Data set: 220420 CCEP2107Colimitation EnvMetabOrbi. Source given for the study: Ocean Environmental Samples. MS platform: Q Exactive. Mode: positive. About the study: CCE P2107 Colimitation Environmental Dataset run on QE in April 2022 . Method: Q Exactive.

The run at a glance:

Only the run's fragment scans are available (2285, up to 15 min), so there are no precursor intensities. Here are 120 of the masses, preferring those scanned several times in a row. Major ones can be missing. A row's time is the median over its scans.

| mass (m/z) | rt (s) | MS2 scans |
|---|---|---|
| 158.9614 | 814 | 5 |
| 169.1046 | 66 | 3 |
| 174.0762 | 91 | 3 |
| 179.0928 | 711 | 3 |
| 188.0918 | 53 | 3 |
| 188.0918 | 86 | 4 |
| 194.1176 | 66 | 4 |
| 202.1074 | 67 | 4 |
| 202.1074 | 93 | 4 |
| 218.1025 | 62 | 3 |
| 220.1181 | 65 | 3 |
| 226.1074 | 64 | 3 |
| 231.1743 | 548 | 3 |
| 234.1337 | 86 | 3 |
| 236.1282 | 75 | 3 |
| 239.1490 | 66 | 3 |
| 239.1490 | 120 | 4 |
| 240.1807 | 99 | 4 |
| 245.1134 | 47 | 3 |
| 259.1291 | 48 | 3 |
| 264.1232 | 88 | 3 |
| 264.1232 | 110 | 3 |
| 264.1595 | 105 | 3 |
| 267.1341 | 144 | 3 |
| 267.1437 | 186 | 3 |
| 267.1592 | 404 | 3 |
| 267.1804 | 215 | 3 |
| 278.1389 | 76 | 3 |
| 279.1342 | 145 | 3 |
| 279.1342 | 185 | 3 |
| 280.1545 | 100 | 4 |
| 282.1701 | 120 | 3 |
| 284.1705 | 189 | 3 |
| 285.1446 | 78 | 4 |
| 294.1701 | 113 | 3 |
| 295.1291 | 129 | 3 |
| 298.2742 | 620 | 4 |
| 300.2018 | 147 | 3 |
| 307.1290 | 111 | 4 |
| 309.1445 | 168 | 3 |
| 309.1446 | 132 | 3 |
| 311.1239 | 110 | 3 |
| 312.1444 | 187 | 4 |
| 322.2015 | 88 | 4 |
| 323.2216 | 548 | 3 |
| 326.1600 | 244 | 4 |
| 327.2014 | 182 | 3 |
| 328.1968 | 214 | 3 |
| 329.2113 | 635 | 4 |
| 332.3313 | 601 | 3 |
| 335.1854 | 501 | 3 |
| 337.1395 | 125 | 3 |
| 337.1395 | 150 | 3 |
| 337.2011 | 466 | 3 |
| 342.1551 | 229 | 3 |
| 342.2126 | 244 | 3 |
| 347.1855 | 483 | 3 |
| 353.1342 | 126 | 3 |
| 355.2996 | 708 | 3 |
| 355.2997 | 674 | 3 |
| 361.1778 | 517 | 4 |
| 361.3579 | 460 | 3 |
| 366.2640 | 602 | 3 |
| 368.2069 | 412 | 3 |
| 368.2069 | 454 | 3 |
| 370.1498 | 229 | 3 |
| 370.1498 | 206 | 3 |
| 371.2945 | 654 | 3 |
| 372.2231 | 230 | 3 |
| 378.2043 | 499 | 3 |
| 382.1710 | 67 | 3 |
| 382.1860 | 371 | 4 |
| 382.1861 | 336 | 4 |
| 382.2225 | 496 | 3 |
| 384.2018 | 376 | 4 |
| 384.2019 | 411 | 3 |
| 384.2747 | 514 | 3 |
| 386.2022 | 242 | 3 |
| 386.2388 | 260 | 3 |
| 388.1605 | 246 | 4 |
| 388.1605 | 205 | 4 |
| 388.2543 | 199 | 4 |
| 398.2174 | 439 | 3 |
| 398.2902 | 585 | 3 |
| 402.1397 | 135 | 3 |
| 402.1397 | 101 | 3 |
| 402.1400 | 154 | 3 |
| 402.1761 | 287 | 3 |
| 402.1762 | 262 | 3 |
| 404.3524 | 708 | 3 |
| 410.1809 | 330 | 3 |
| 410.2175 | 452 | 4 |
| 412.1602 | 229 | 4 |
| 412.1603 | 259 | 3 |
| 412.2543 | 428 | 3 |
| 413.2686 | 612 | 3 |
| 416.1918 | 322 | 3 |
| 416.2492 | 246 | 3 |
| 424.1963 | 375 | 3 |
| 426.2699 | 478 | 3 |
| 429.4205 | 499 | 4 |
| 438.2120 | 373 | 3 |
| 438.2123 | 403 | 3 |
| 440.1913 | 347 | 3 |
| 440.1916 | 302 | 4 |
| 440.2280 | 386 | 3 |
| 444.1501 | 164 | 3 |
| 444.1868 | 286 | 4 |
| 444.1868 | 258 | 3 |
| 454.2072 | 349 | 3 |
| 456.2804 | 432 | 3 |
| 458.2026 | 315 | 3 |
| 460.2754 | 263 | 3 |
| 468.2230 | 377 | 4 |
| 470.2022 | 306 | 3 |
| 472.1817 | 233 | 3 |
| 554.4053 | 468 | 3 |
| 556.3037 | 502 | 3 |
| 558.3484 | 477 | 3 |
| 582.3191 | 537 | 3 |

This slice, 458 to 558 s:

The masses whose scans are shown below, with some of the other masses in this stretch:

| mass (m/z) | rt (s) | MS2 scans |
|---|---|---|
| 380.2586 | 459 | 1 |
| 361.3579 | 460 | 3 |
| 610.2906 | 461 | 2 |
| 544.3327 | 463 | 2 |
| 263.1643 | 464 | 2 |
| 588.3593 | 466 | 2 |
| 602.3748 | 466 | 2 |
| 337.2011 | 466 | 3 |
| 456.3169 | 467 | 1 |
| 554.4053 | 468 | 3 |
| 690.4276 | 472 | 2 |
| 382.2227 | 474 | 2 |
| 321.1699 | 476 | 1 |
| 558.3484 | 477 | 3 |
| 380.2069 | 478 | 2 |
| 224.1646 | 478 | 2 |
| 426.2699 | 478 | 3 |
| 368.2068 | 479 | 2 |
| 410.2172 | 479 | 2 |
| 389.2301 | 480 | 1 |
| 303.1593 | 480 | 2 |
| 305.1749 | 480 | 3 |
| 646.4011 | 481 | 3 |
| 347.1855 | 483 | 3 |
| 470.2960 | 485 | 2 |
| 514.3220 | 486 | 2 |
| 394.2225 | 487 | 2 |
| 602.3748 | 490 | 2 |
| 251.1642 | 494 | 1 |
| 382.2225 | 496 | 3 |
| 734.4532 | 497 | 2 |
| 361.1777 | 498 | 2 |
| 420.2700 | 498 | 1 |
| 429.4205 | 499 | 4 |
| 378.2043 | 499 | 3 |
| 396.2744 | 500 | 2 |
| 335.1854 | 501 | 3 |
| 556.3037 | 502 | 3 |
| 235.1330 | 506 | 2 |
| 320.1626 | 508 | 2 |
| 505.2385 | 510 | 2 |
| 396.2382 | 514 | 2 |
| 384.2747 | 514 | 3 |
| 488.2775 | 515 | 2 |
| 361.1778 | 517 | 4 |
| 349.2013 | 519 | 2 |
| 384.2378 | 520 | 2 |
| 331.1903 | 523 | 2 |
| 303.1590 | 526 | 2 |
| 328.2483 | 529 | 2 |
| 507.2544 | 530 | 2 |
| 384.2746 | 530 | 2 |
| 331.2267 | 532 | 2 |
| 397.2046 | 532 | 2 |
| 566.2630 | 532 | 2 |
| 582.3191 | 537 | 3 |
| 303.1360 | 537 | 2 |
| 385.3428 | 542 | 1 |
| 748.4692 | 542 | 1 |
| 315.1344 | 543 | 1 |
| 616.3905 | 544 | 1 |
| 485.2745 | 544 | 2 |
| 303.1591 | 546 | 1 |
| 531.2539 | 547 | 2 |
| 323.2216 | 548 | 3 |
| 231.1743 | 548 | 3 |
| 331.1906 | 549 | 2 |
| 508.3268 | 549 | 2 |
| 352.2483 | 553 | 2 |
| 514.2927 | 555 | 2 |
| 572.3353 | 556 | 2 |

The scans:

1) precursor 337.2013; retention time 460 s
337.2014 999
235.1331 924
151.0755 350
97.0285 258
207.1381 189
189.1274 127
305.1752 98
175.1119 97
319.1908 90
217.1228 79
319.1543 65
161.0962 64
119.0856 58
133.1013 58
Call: Peaks explained: 235.1331 C14H19O3+, 151.0755 C9H11O2+, 97.0285 C5H5O2+. Composition C19H29O5+; not identified further. Confidence 1.00.

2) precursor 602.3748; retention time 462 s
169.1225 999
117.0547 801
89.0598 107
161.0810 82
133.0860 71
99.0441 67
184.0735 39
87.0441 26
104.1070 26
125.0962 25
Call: Peaks explained: 169.1225 C10H17O2+, 117.0547 C5H9O3+. C27H56NO13+; most likely C27H52O13 as [M+NH4]+. No structure assigned. Confidence 0.99.

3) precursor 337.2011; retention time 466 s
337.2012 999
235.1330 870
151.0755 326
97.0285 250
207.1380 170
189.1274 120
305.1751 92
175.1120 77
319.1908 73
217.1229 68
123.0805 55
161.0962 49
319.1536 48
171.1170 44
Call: Fragments: 305.1751 C18H25O4+, 235.1330 C14H19O3+, 207.1380 C13H19O2+, 189.1274 C13H17O+, 151.0755 C9H11O2+, 97.0285 C5H5O2+. Composition C19H29O5+; not identified further. Confidence 1.00.

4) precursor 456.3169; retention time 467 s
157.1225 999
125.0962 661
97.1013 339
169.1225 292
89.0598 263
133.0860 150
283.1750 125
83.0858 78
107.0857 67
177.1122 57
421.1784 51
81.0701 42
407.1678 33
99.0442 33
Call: Assigned product ions: 169.1225 C10H17O2+, 157.1225 C9H17O2+, 133.0860 C6H13O3+, 125.0962 C8H13O+, 97.1013 C7H13+, 89.0598 C4H9O2+. C21H46NO9+; most likely C21H42O9 as [M+NH4]+. No structure assigned. Confidence 0.99.

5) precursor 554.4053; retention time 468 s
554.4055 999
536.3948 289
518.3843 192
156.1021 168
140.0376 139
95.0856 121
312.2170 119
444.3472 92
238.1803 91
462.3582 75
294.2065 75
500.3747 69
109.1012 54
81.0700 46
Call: Assigned ions: 536.3948 C31H54NO6+, 518.3843 C31H52NO5+. C31H56NO7+; most likely C31H55NO7 as [M+H]+. No structure assigned. Confidence 0.88.

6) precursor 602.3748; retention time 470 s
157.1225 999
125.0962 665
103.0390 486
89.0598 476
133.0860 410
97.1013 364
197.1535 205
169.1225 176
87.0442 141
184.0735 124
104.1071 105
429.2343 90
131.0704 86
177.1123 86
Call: Fragments: 157.1225 C9H17O2+, 133.0860 C6H13O3+, 125.0962 C8H13O+, 103.0390 C4H7O3+, 97.1013 C7H13+, 89.0598 C4H9O2+. C27H56NO13+; most likely C27H52O13 as [M+NH4]+. No structure assigned. Confidence 0.97. Class: Carboxylic acids and derivatives.

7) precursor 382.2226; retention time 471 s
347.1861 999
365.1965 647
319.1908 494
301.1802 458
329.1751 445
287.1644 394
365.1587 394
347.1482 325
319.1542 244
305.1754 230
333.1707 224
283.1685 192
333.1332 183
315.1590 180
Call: Fragment formulas: 365.1965 C20H29O6+, 347.1861 C20H27O5+, 319.1908 C19H27O4+, 301.1802 C19H25O3+. C20H32NO6+; most likely C20H28O6 as [M+NH4]+. No structure assigned. Confidence 0.96.

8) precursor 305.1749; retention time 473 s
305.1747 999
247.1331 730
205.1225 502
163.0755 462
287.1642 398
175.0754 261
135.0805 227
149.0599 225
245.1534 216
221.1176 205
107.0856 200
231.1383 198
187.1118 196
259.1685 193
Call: Peaks explained: 247.1331 C15H19O3+, 205.1225 C13H17O2+, 163.0755 C10H11O2+. Composition C18H25O4+; not identified further. Confidence 1.00.

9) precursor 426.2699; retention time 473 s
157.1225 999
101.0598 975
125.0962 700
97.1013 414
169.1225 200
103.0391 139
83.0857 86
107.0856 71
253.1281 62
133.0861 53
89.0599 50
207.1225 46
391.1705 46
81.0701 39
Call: Assigned ions: 157.1225 C9H17O2+, 125.0962 C8H13O+, 101.0598 C5H9O2+. C19H40NO9+; most likely C19H36O9 as [M+NH4]+. No structure assigned. Confidence 0.95.

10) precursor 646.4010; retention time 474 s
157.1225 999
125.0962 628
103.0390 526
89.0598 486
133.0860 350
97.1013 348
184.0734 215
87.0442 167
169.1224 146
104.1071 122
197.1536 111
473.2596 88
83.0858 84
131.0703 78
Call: Fragment formulas: 157.1225 C9H17O2+, 125.0962 C8H13O+, 103.0390 C4H7O3+, 89.0598 C4H9O2+. C29H60NO14+; most likely C29H56O14 as [M+NH4]+. No structure assigned. Confidence 0.97.

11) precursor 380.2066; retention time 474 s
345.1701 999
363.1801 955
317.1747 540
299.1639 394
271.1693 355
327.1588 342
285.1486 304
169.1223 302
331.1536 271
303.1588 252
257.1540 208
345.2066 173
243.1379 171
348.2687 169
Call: C20H30NO6+; most likely C20H26O6 as [M+NH4]+. No structure assigned. Confidence 0.97.

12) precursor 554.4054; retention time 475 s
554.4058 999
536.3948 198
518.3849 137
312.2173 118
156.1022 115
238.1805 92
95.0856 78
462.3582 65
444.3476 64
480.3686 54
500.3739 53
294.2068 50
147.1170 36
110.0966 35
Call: Fragments: 536.3948 C31H54NO6+, 518.3849 C31H52NO5+, 312.2173 C17H30NO4+, 156.1022 C8H14NO2+. C31H56NO7+; most likely C31H55NO7 as [M+H]+. No structure assigned. Confidence 0.88.

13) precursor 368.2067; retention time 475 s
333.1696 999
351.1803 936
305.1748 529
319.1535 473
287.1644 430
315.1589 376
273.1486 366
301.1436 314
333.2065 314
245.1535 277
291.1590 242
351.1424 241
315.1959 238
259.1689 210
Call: Fragment formulas: 351.1803 C19H27O6+, 333.1696 C19H25O5+, 319.1535 C18H23O5+, 315.1589 C19H23O4+, 305.1748 C18H25O4+, 287.1644 C18H23O3+. C19H30NO6+; most likely C19H26O6 as [M+NH4]+. No structure assigned. Confidence 0.97.

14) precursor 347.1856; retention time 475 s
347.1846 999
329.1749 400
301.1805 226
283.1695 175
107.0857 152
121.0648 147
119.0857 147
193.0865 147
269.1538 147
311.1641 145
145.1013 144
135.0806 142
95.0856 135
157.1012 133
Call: Peaks explained: 329.1749 C20H25O4+, 301.1805 C19H25O3+, 283.1695 C19H23O2+, 107.0857 C8H11+. Composition C20H27O5+; not identified further. Confidence 1.00.

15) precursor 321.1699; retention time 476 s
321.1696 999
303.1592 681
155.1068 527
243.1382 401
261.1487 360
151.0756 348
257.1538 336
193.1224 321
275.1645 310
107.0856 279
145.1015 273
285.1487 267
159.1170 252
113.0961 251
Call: Assigned ions: 303.1592 C18H23O4+, 243.1382 C16H19O2+, 155.1068 C9H15O2+. Composition C18H25O5+; not identified further. Confidence 1.00.

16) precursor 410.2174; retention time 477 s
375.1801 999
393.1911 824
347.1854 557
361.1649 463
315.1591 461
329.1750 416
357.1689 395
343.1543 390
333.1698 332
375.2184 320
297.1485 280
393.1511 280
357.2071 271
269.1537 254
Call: Assigned product ions: 393.1911 C21H29O7+, 375.1801 C21H27O6+, 347.1854 C20H27O5+. C21H32NO7+; most likely C21H28O7 as [M+NH4]+. No structure assigned. Confidence 0.92.

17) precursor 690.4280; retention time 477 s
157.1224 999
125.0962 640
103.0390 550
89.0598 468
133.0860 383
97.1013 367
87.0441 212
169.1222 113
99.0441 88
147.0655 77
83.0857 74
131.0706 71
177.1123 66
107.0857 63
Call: C31H64NO15+; most likely C31H60O15 as [M+NH4]+. No structure assigned. This scan alone may not settle the call. Confidence 0.89.

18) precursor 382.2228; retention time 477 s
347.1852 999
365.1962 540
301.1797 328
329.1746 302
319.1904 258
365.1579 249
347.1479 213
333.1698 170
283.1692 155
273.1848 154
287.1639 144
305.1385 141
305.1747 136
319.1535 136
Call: Assigned product ions: 365.1962 C20H29O6+, 347.1852 C20H27O5+, 301.1797 C19H25O3+. C20H32NO6+; most likely C20H28O6 as [M+NH4]+. No structure assigned. Confidence 0.97.

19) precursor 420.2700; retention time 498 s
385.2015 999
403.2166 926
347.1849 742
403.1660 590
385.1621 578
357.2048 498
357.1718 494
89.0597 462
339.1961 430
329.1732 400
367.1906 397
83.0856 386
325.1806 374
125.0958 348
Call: Fragments with one fitting formula: 125.0958 C8H13O+, 89.0597 C4H9O2+, 83.0856 C6H11+. Commonly read as 89.0597 (polyethylene glycol unit), though other structures fit.

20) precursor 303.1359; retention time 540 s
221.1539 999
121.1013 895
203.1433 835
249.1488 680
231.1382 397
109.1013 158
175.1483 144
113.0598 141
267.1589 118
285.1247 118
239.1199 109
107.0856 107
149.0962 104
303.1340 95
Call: Ranked ion formulas (unconfirmed): C14H24O5P+ 0.24. Mass differences fit H2O to 285.1247, HCl to 267.1589, CH2O2 + H2O to 239.1199. Fragments with one fitting formula: 149.0962 C10H13O+, 121.1013 C9H13+, 113.0598 C6H9O2+, 109.1013 C8H13+, 107.0856 C8H11+.

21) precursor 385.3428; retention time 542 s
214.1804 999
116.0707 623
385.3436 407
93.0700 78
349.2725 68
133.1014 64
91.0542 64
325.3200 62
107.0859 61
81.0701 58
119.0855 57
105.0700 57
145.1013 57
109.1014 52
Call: Ranked ion formulas (unconfirmed): C22H45N2O3+ 0.74. Top candidate: [M+H]+ of C22H44N2O3. If C22H45N2O3+: fragment formulas: 214.1804 C12H24NO2+, 133.1014 C10H13+, 116.0707 C5H10NO2+, 107.0859 C8H11+, 93.0700 C7H9+, 91.0542 C7H7+.

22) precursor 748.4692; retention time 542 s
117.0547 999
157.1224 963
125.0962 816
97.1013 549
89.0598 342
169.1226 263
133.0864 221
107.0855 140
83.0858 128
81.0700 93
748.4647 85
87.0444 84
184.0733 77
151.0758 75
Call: Ion formula probably C34H70NO16+. The call may need more than this one scan. Confidence 0.62.

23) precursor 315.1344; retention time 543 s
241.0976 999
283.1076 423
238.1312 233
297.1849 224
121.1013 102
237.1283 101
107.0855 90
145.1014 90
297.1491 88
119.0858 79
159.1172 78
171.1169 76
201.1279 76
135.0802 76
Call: Assigned product ions: 283.1076 C16H15N2O3+, 241.0976 C14H13N2O2+, 145.1014 C11H13+, 121.1013 C9H13+, 119.0858 C9H11+, 107.0855 C8H11+. C17H19N2O4+; most likely C17H18N2O4 as [M+H]+. No structure assigned. Confidence 0.88.

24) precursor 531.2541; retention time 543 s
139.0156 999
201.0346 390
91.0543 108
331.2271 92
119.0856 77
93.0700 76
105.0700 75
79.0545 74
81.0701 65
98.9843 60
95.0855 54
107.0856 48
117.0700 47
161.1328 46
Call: Ranked ion formulas (unconfirmed): C26H44O7PS+ 0.10. Fragments with one fitting formula: 119.0856 C9H11+, 105.0700 C8H9+, 93.0700 C7H9+, 91.0543 C7H7+, 79.0545 C6H7+.

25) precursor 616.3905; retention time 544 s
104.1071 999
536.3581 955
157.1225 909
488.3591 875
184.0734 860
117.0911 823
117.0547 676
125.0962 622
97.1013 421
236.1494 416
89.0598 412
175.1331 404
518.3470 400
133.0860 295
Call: Fragments with one fitting formula: 157.1225 C9H17O2+, 125.0962 C8H13O+, 117.0911 C6H13O2+, 117.0547 C5H9O3+, 104.1071 C5H14NO+. Commonly read as 104.1071 (choline), though other structures fit.

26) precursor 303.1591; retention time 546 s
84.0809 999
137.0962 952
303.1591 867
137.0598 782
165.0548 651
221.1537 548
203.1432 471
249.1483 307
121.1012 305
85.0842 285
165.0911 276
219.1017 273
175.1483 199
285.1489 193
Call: Mass differences fit H2O to 285.1489. Fragments with one fitting formula: 165.0911 C10H13O2+, 137.0962 C9H13O+, 137.0598 C8H9O2+, 121.1012 C9H13+, 84.0809 C5H10N+. Commonly read as 84.0809 (lysine or pipecolate immonium), though other structures fit.

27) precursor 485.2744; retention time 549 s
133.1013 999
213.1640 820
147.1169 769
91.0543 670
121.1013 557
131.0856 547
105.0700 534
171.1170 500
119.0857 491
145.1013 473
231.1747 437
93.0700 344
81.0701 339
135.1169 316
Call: Assigned product ions: 213.1640 C16H21+, 147.1169 C11H15+, 133.1013 C10H13+, 91.0543 C7H7+. Tentatively the lipid MGMG 16:4 (C25H40O9, [M+H]+). Confidence 0.60.

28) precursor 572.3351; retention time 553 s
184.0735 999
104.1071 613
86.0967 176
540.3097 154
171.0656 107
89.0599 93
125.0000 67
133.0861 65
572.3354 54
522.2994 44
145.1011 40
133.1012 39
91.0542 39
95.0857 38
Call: Fragments: 184.0735 C5H15NO4P+, 104.1071 C5H14NO+. Ion formula probably C29H51NO8P+.

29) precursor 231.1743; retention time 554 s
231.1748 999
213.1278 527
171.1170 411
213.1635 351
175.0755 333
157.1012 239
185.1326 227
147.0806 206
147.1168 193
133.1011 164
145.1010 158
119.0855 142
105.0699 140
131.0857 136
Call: Peaks explained: 213.1635 C16H21+, 185.1326 C14H17+, 171.1170 C13H15+, 157.1012 C12H13+, 147.1168 C11H15+, 147.0806 C10H11O+. Composition C16H23O+; not identified further. Confidence 1.00.

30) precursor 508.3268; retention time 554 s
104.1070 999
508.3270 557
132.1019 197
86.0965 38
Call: Assigned ions: 132.1019 C6H14NO2+, 104.1070 C5H14NO+. [M+H]+ of C28H45NO7; probably CCC=CCC=CCC=CCC=CCC=CCC(=O)OCC(O)COC(OCC[N+](C)(C)C)C(=O)[O-] or a near isomer. Confidence 0.71.

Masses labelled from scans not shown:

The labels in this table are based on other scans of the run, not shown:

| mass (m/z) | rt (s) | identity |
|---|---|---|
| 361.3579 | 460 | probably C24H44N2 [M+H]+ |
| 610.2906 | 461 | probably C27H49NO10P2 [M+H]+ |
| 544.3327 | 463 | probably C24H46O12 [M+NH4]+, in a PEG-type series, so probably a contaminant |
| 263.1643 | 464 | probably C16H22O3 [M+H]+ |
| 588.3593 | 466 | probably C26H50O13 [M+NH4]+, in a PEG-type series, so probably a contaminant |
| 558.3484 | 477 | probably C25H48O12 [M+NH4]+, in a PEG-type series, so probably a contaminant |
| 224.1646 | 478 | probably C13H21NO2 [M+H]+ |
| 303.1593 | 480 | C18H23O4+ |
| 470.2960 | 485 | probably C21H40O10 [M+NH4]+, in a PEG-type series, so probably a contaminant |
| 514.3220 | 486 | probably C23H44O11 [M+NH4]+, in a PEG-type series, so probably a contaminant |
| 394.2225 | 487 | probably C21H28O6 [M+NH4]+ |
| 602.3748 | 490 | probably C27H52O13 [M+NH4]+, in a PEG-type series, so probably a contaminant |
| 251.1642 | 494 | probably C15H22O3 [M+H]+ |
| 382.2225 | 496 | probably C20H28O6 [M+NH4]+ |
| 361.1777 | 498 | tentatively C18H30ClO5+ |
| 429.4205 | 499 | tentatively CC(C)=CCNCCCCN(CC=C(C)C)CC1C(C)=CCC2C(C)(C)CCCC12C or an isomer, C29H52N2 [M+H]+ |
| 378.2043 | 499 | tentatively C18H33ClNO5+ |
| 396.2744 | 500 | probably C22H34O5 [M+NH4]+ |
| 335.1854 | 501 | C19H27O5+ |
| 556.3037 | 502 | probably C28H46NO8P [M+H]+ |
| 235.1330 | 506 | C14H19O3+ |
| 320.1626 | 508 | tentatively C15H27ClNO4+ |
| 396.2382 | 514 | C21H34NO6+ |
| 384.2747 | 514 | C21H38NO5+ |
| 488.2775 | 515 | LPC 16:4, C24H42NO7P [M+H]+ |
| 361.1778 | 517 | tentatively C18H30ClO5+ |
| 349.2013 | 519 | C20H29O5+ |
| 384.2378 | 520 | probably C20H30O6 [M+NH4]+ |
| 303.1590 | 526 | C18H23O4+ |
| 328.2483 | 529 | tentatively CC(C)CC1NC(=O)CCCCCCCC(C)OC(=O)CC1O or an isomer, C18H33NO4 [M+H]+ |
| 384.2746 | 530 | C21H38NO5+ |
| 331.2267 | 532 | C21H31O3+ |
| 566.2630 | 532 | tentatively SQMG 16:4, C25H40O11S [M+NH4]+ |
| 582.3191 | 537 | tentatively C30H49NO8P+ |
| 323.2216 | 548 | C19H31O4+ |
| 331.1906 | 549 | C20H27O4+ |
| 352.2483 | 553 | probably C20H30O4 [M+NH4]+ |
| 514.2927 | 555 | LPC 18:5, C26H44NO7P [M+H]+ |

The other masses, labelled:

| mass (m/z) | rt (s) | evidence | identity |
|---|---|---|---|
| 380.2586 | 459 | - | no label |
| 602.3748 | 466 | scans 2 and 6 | probably C27H52O13 [M+NH4]+, in a PEG-type series, so probably a contaminant |
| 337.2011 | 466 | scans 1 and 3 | C19H29O5+ |
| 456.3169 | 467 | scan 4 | probably C21H42O9 [M+NH4]+, in a PEG-type series, so probably a contaminant |
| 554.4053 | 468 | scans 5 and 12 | probably C31H55NO7 [M+H]+ |
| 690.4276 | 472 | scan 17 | probably C31H60O15 [M+NH4]+ |
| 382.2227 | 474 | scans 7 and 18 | probably C20H28O6 [M+NH4]+ |
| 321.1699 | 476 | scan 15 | C18H25O5+ |
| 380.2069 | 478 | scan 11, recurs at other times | probably C20H26O6 [M+NH4]+ (perhaps background, or a peak's tail) |
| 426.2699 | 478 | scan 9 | probably C19H36O9 [M+NH4]+, in a PEG-type series, so probably a contaminant |
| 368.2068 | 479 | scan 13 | probably C19H26O6 [M+NH4]+ |
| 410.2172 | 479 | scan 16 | probably C21H28O7 [M+NH4]+ |
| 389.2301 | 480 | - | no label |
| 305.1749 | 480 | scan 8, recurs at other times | C18H25O4+ (perhaps background, or a peak's tail) |
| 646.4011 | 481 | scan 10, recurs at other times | probably C29H56O14 [M+NH4]+ (perhaps background, or a peak's tail) |
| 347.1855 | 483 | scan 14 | C20H27O5+ |
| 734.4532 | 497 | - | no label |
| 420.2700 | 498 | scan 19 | no label |
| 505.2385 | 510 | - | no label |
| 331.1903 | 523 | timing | probably [M+H-2H2O]+ of the molecule that gives 384.2378 (C20H30O6) |
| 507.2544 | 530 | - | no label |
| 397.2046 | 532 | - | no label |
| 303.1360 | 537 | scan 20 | no label |
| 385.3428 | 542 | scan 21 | no label |
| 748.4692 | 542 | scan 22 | tentatively C34H70NO16+ |
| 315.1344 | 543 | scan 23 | probably C17H18N2O4 [M+H]+ |
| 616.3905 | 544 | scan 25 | no label |
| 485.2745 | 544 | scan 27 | tentatively MGMG 16:4, C25H40O9 [M+H]+ |
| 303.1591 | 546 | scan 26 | no label |
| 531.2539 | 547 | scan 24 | no label |
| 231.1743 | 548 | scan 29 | C16H23O+ |
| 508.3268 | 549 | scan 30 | likely CCC=CCC=CCC=CCC=CCC=CCC(=O)OCC(O)COC(OCC[N+](C)(C)C)C(=O)[O-] or an isomer, C28H45NO7 [M+H]+ |
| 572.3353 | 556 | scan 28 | tentatively C29H51NO8P+ |

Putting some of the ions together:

- At 520 s, 2 masses probably come from one molecule, C20H30O6: 384.2378 [M+NH4]+ and 331.1903 [M+H-2H2O]+.